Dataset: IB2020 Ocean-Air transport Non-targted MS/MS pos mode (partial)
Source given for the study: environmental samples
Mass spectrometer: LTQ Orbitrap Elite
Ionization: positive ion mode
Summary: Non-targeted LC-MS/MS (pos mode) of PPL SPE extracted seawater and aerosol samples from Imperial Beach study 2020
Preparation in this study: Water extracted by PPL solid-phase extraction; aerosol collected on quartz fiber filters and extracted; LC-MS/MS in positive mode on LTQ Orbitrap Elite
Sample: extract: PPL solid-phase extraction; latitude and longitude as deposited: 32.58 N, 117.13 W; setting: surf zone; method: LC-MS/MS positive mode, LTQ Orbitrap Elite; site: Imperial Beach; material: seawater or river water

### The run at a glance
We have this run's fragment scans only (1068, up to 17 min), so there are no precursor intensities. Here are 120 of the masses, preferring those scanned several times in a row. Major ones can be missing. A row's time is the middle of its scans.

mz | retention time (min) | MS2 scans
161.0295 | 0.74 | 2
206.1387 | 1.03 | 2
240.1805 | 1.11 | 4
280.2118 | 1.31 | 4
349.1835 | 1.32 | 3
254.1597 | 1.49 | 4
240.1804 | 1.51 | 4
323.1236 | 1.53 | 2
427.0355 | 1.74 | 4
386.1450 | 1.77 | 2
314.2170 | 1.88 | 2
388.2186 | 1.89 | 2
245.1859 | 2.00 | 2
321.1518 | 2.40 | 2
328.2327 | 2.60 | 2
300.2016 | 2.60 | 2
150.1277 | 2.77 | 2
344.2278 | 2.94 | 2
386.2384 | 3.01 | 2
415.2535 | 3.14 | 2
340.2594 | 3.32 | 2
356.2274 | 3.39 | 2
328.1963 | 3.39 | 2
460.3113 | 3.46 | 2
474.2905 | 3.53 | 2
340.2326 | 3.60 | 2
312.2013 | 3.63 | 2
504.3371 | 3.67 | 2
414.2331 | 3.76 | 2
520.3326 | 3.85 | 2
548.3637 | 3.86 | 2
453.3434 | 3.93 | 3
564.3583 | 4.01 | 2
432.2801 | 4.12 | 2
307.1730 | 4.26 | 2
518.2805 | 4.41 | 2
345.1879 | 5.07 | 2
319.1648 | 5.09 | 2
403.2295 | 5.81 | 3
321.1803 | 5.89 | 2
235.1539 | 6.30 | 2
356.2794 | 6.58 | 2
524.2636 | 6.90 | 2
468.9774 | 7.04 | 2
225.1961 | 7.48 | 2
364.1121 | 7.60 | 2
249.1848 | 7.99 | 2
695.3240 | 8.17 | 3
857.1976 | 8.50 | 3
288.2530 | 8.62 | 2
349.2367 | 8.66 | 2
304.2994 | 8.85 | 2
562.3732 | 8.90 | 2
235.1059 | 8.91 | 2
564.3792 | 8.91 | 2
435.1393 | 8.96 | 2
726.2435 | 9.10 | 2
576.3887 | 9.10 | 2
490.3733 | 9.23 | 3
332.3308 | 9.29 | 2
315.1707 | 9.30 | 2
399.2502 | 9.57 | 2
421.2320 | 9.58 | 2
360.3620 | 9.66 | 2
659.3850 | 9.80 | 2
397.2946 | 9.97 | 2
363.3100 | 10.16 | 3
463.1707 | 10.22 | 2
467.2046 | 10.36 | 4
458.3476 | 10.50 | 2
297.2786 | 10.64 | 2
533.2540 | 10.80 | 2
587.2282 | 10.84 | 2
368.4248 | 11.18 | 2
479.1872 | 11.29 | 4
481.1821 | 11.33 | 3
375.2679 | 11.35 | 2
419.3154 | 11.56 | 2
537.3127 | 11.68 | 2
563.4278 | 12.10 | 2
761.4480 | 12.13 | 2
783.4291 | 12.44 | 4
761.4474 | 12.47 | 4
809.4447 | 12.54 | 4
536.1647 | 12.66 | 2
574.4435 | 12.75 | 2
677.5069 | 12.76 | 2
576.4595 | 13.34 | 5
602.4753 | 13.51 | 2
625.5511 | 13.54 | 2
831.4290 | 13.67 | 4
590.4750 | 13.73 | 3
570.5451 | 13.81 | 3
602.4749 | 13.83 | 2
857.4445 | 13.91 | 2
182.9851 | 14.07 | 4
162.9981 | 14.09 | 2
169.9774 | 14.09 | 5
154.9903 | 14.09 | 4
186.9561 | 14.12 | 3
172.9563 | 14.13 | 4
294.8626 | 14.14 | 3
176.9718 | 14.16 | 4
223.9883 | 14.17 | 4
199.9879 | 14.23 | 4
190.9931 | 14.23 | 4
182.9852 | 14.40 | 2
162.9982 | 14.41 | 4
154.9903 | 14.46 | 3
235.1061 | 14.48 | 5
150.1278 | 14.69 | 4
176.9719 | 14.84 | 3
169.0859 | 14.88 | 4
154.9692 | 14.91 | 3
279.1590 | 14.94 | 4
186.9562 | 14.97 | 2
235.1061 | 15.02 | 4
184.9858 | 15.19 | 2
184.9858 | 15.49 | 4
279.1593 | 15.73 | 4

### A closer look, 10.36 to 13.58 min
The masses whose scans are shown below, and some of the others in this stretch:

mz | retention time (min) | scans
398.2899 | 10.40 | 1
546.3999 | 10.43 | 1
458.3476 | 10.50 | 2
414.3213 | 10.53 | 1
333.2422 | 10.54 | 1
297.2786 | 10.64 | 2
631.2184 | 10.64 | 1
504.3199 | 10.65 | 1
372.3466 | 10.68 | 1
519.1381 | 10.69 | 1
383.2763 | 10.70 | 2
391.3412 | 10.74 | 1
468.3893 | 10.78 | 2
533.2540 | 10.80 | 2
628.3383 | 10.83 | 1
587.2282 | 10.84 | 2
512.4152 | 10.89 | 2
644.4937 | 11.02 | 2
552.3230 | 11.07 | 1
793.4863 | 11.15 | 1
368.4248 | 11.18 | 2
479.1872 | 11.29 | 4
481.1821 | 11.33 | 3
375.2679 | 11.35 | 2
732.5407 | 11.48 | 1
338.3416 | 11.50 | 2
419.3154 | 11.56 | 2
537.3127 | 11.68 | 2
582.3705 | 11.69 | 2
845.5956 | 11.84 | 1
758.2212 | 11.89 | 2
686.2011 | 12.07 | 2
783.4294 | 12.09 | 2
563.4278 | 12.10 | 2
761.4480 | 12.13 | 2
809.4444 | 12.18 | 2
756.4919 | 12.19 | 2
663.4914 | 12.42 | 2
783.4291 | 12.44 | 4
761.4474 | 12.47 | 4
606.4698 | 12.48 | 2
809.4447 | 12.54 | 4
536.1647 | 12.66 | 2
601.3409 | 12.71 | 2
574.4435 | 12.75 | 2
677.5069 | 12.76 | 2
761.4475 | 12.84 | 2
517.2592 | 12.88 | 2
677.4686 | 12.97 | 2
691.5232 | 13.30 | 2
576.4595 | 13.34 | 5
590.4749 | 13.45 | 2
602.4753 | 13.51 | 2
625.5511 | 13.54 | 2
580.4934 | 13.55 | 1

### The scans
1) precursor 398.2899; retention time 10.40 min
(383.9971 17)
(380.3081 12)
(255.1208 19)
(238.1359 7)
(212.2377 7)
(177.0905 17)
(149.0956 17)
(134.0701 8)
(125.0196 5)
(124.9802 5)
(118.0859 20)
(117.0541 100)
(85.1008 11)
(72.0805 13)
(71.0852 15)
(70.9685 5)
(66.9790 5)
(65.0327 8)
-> Composition C22H40NO5+; not identified further.
Chance of each structure: methyl 2-[2-[2-(4-nonylphenoxy)ethoxy]ethoxy]acetate, CCCCCCCCCc1ccc(OCCOCCOCC(=O)OC)cc1 as [M+NH4]+ 0.10 | Valilactone, CCCCCCC1C(=O)OC1CC(CCCCC)OC(=O)C(NC=O)C(C)C as [M+H]+ 0.03 | none of these 0.87

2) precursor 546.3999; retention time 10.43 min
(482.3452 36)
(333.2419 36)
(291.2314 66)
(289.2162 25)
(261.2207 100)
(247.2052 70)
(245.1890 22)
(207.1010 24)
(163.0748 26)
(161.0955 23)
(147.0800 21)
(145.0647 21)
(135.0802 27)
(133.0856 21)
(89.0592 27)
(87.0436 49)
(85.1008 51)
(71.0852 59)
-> Composition C29H56NO8+; not identified further. Class: Phenol ethers.

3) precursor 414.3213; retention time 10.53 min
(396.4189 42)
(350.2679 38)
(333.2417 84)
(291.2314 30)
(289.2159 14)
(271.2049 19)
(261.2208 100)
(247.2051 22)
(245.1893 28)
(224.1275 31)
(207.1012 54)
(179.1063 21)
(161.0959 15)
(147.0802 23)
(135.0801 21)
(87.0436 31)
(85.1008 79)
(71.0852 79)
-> Ion C23H44NO5+, likely [M+H]+ of C23H43NO5; structure open. A better scan would help confirm this.
Chance of each structure for C23H43NO5 [M+H]+: dimethyl 2-(hexadecanoylamino)pentanedioate, CCCCCCCCCCCCCCCC(=O)NC(CCC(=O)OC)C(=O)OC 0.28 | none of these 0.72

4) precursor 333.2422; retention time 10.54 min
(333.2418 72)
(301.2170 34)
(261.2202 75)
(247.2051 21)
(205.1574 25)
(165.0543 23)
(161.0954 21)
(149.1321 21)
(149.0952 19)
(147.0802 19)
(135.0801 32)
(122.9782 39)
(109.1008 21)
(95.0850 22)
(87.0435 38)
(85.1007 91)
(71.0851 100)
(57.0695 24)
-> Composition C21H33O3+; not identified further.

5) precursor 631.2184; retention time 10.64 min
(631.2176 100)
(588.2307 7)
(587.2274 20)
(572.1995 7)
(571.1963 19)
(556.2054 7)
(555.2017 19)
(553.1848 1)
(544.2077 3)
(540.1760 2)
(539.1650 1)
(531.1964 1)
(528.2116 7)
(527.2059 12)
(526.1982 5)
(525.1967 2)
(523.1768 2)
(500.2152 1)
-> Neutral losses: CO2 to 587.2274, C2H4O2 to 571.1963. Ion C36H31N4O7+, likely [M+H]+ of C36H30N4O7; structure open.
Chance of each structure for C36H30N4O7 [M+H]+: C=CC1=C(C(=O)OC)c2cc3[nH]c(cc4nc(c5c6[nH]c(cc1n2)c(C)c6C(=O)C5C(=O)OC)C(C=CC(=O)O)=C4C)c(C)c3C=C 0.22 | none of these 0.78

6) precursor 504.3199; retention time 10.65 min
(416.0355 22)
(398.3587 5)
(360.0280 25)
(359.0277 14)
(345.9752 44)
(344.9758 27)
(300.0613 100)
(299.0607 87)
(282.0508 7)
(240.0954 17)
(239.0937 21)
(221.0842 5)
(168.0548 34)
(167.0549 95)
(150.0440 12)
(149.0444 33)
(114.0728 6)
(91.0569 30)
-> Reads as siloxane background ion.

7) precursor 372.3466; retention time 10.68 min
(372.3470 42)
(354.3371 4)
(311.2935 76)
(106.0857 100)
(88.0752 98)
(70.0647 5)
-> Likely N,N-bis(2-hydroxyethyl)octadecanamide, CCCCCCCCCCCCCCCCCC(=O)N(CCO)CCO or a close isomer (C22H45NO3, [M+H]+). Class: Fatty Acyls.

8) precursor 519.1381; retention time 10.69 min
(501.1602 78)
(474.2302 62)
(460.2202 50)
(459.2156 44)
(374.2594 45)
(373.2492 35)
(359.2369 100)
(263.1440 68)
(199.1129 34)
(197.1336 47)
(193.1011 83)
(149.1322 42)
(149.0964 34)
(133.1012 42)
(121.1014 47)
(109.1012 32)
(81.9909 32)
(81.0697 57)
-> Reads as siloxane background ion. A better scan would help confirm this.

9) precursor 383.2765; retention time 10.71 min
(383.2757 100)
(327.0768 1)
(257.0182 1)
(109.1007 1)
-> Best ion formula, uncertain: C20H40NaO5+. Another ion of the same compound would help confirm this.

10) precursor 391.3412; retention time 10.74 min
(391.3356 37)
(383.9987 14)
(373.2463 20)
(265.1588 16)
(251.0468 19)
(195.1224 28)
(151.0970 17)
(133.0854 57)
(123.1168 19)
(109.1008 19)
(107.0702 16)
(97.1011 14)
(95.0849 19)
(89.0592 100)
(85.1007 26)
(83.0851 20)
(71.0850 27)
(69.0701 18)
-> Best ion formula, uncertain: C22H47O5+.
Chance of each structure for C22H46O5 [M+H]+: 2-[2-[2-(2-tetradecoxyethoxy)ethoxy]ethoxy]ethanol, CCCCCCCCCCCCCCOCCOCCOCCOCCO 0.38 | 2-[2-[2-(2-tetradecan-6-yloxyethoxy)ethoxy]ethoxy]ethanol, CCCCCCCCC(CCCCC)OCCOCCOCCOCCO 0.04 | none of these 0.58

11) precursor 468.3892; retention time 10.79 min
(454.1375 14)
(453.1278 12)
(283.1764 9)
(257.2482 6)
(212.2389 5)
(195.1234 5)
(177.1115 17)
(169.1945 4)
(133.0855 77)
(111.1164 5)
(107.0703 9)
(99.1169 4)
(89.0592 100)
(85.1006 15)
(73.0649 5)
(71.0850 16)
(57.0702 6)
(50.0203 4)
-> Tentatively Hexaethylene glycol monododecyl ether, CCCCCCCCCCCCOCCOCCOCCOCCOCCOCCO or a related isomer (C24H50O7, [M+NH4]+). Class: Organooxygen compounds.

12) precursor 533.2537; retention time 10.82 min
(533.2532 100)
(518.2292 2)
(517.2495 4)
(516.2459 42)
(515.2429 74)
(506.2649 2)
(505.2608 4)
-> Neutral losses: H2O to 515.2429. Best ion formula, uncertain: C33H33N4O3+.

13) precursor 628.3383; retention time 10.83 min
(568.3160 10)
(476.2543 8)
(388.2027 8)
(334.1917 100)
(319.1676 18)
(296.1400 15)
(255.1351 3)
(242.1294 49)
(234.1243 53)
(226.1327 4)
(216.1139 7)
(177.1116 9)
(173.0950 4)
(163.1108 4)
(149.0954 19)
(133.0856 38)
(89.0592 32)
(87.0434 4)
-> Neutral losses: C2H4O2 to 568.3160. Low-mass fragments fit 149.0954 C10H13O+, 133.0856 C6H13O3+, 89.0592 C4H9O2+. Candidate ion formulas, none certain: C35H51NO7P+ 0.37. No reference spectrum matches.

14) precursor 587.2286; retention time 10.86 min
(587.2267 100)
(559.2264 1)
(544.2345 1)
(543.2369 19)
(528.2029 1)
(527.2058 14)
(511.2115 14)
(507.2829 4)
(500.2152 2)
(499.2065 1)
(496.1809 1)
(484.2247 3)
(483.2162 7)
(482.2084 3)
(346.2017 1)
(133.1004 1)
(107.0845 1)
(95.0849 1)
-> Neutral losses: CO2 to 543.2369, C2H4O2 to 527.2058. Best ion formula, uncertain: C35H31N4O5+.
Chance of each structure for C35H30N4O5 [M+H]+: C=CC1=C(C)c2cc3[nH]c(cc4nc(c5c6[nH]c(cc1n2)c(C)c6C(O)=C5C(=O)OC)C(C=CC(=O)O)=C4C)c(C)c3C=C 0.44 | C=CC1=C(C)c2cc3[nH]c(cc4nc(c5c6[nH]c(cc1n2)c(C)c6C(=O)C5C(=O)OC)C(C=CC1OO1)=C4C)c(C)c3C=C 0.03 | none of these 0.53

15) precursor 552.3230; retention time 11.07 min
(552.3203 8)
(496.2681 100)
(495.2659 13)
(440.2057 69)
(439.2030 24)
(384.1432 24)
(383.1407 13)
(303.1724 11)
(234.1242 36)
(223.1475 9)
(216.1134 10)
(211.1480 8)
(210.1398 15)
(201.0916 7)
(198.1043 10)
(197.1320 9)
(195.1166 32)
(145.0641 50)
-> No confident formula. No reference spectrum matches.

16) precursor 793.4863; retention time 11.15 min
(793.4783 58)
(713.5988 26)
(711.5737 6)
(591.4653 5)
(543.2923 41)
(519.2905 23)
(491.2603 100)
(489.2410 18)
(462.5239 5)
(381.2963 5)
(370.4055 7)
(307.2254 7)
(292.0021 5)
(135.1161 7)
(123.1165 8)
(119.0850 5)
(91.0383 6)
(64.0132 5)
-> Low-mass fragments fit 135.1161 C10H15+, 123.1165 C9H15+, 119.0850 C9H11+, 91.0383 C3H7O3+. No confident formula. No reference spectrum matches.

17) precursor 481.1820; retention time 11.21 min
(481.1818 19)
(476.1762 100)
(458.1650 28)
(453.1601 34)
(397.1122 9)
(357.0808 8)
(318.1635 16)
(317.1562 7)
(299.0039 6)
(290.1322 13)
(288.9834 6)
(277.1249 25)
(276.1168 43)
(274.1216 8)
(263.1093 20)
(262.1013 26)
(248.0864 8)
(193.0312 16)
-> Reads as metal adduct ion.

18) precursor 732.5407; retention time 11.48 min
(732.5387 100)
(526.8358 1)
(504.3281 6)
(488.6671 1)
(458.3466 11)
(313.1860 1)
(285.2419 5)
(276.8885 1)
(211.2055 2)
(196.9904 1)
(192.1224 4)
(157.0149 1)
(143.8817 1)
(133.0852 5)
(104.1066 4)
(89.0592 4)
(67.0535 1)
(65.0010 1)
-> Ion C43H74NO8+, likely [M+H]+ of C43H73NO8; structure open. A better scan would help confirm this.

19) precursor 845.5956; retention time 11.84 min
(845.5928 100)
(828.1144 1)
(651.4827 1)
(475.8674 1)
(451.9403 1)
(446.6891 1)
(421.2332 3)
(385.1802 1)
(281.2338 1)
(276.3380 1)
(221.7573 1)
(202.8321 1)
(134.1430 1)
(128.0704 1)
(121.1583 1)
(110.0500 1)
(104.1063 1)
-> Low-mass fragments fit 128.0704 C6H10NO2+, 104.1063 C5H14NO+. No confident formula. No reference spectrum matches.

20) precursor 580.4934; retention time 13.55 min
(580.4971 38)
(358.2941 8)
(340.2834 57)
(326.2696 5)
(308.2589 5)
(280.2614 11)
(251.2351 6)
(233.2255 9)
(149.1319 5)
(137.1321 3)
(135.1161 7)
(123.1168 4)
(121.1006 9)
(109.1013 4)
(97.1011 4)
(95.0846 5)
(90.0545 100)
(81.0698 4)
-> Ion C35H66NO5+, likely [M+H]+ of C35H65NO5; structure open. Class: Carboxylic acids and derivatives.
Chance of each structure for C35H65NO5 [M+H]+: COC(=O)CNC(=O)CC(CCCCCCCCCCCC(C)C)OC(=O)CCC=CCCCCCCCC(C)C 0.46 | none of these 0.54

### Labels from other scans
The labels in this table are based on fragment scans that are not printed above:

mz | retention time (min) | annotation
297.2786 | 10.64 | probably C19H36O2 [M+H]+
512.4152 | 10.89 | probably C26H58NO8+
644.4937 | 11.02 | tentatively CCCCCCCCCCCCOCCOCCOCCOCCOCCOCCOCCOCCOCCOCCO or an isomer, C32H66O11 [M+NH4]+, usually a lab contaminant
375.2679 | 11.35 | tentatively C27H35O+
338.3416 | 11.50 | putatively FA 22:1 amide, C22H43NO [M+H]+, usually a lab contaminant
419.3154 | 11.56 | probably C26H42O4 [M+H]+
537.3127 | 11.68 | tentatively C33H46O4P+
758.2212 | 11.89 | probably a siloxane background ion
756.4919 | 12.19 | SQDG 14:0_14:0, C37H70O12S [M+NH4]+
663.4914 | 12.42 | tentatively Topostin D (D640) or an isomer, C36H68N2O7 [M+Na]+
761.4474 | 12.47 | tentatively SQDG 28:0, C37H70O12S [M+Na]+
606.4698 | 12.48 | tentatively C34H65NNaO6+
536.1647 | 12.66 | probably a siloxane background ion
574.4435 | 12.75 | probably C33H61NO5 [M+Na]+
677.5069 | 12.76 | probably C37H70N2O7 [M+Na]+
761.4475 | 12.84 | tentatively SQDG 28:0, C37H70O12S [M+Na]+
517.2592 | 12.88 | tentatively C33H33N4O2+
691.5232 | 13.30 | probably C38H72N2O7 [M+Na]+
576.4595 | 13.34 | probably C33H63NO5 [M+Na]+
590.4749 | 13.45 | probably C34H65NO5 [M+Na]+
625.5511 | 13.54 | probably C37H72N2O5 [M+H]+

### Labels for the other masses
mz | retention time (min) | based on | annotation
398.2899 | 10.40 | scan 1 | C22H40NO5+
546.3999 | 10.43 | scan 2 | C29H56NO8+, in a PEG-type series, so probably a contaminant
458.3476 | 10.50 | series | probably an ethoxylated polymer, one of a series 44.026 Da apart in neutral mass
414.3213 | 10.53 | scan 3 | probably C23H43NO5 [M+H]+, in a PEG-type series, so probably a contaminant
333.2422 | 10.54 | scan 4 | C21H33O3+
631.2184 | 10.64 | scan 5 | probably C36H30N4O7 [M+H]+
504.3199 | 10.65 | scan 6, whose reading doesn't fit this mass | unassigned
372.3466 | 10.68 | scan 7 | likely N,N-bis(2-hydroxyethyl)octadecanamide or an isomer, C22H45NO3 [M+H]+, usually a lab contaminant
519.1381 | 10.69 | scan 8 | probably a siloxane background ion
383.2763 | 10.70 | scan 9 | tentatively C20H40NaO5+
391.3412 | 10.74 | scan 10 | tentatively C22H47O5+
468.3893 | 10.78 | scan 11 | tentatively Hexaethylene glycol monododecyl ether or an isomer, C24H50O7 [M+NH4]+, usually a lab contaminant
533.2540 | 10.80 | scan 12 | tentatively C33H33N4O3+
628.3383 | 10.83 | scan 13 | unassigned
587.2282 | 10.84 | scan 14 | tentatively C35H31N4O5+
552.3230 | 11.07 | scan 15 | unassigned
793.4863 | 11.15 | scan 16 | unassigned
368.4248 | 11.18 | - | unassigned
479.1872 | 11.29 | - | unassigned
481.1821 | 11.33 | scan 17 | probably a metal adduct ion
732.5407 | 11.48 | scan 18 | probably C43H73NO8 [M+H]+
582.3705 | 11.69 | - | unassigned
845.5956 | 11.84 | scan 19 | unassigned
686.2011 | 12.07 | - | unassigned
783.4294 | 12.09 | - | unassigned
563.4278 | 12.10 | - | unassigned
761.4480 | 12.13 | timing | probably [M+Na]+ of the molecule that gives 756.4919 (SQDG 14:0_14:0)
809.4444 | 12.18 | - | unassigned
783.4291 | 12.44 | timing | probably [M+2Na-H]+ of the molecule that gives 761.4474 (tentatively SQDG 28:0)
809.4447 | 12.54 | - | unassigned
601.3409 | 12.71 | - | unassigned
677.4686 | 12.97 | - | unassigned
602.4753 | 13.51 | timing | probably [M+Na]+ of the molecule that gives 580.4934 (C35H65NO5)
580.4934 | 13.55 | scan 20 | probably C35H65NO5 [M+H]+

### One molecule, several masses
- At 12.19 min, 2 masses probably come from one molecule, SQDG 14:0_14:0 (C37H70O12S): 756.4919 [M+NH4]+ and 761.4480 [M+Na]+.
- At 12.47 min, 2 masses probably come from one molecule, tentatively SQDG 28:0 (C37H70O12S): 761.4474 [M+Na]+ and 783.4291 [M+2Na-H]+.
- At 13.55 min, 2 masses probably come from one molecule, C35H65NO5: 580.4934 [M+H]+ and 602.4753 [M+Na]+.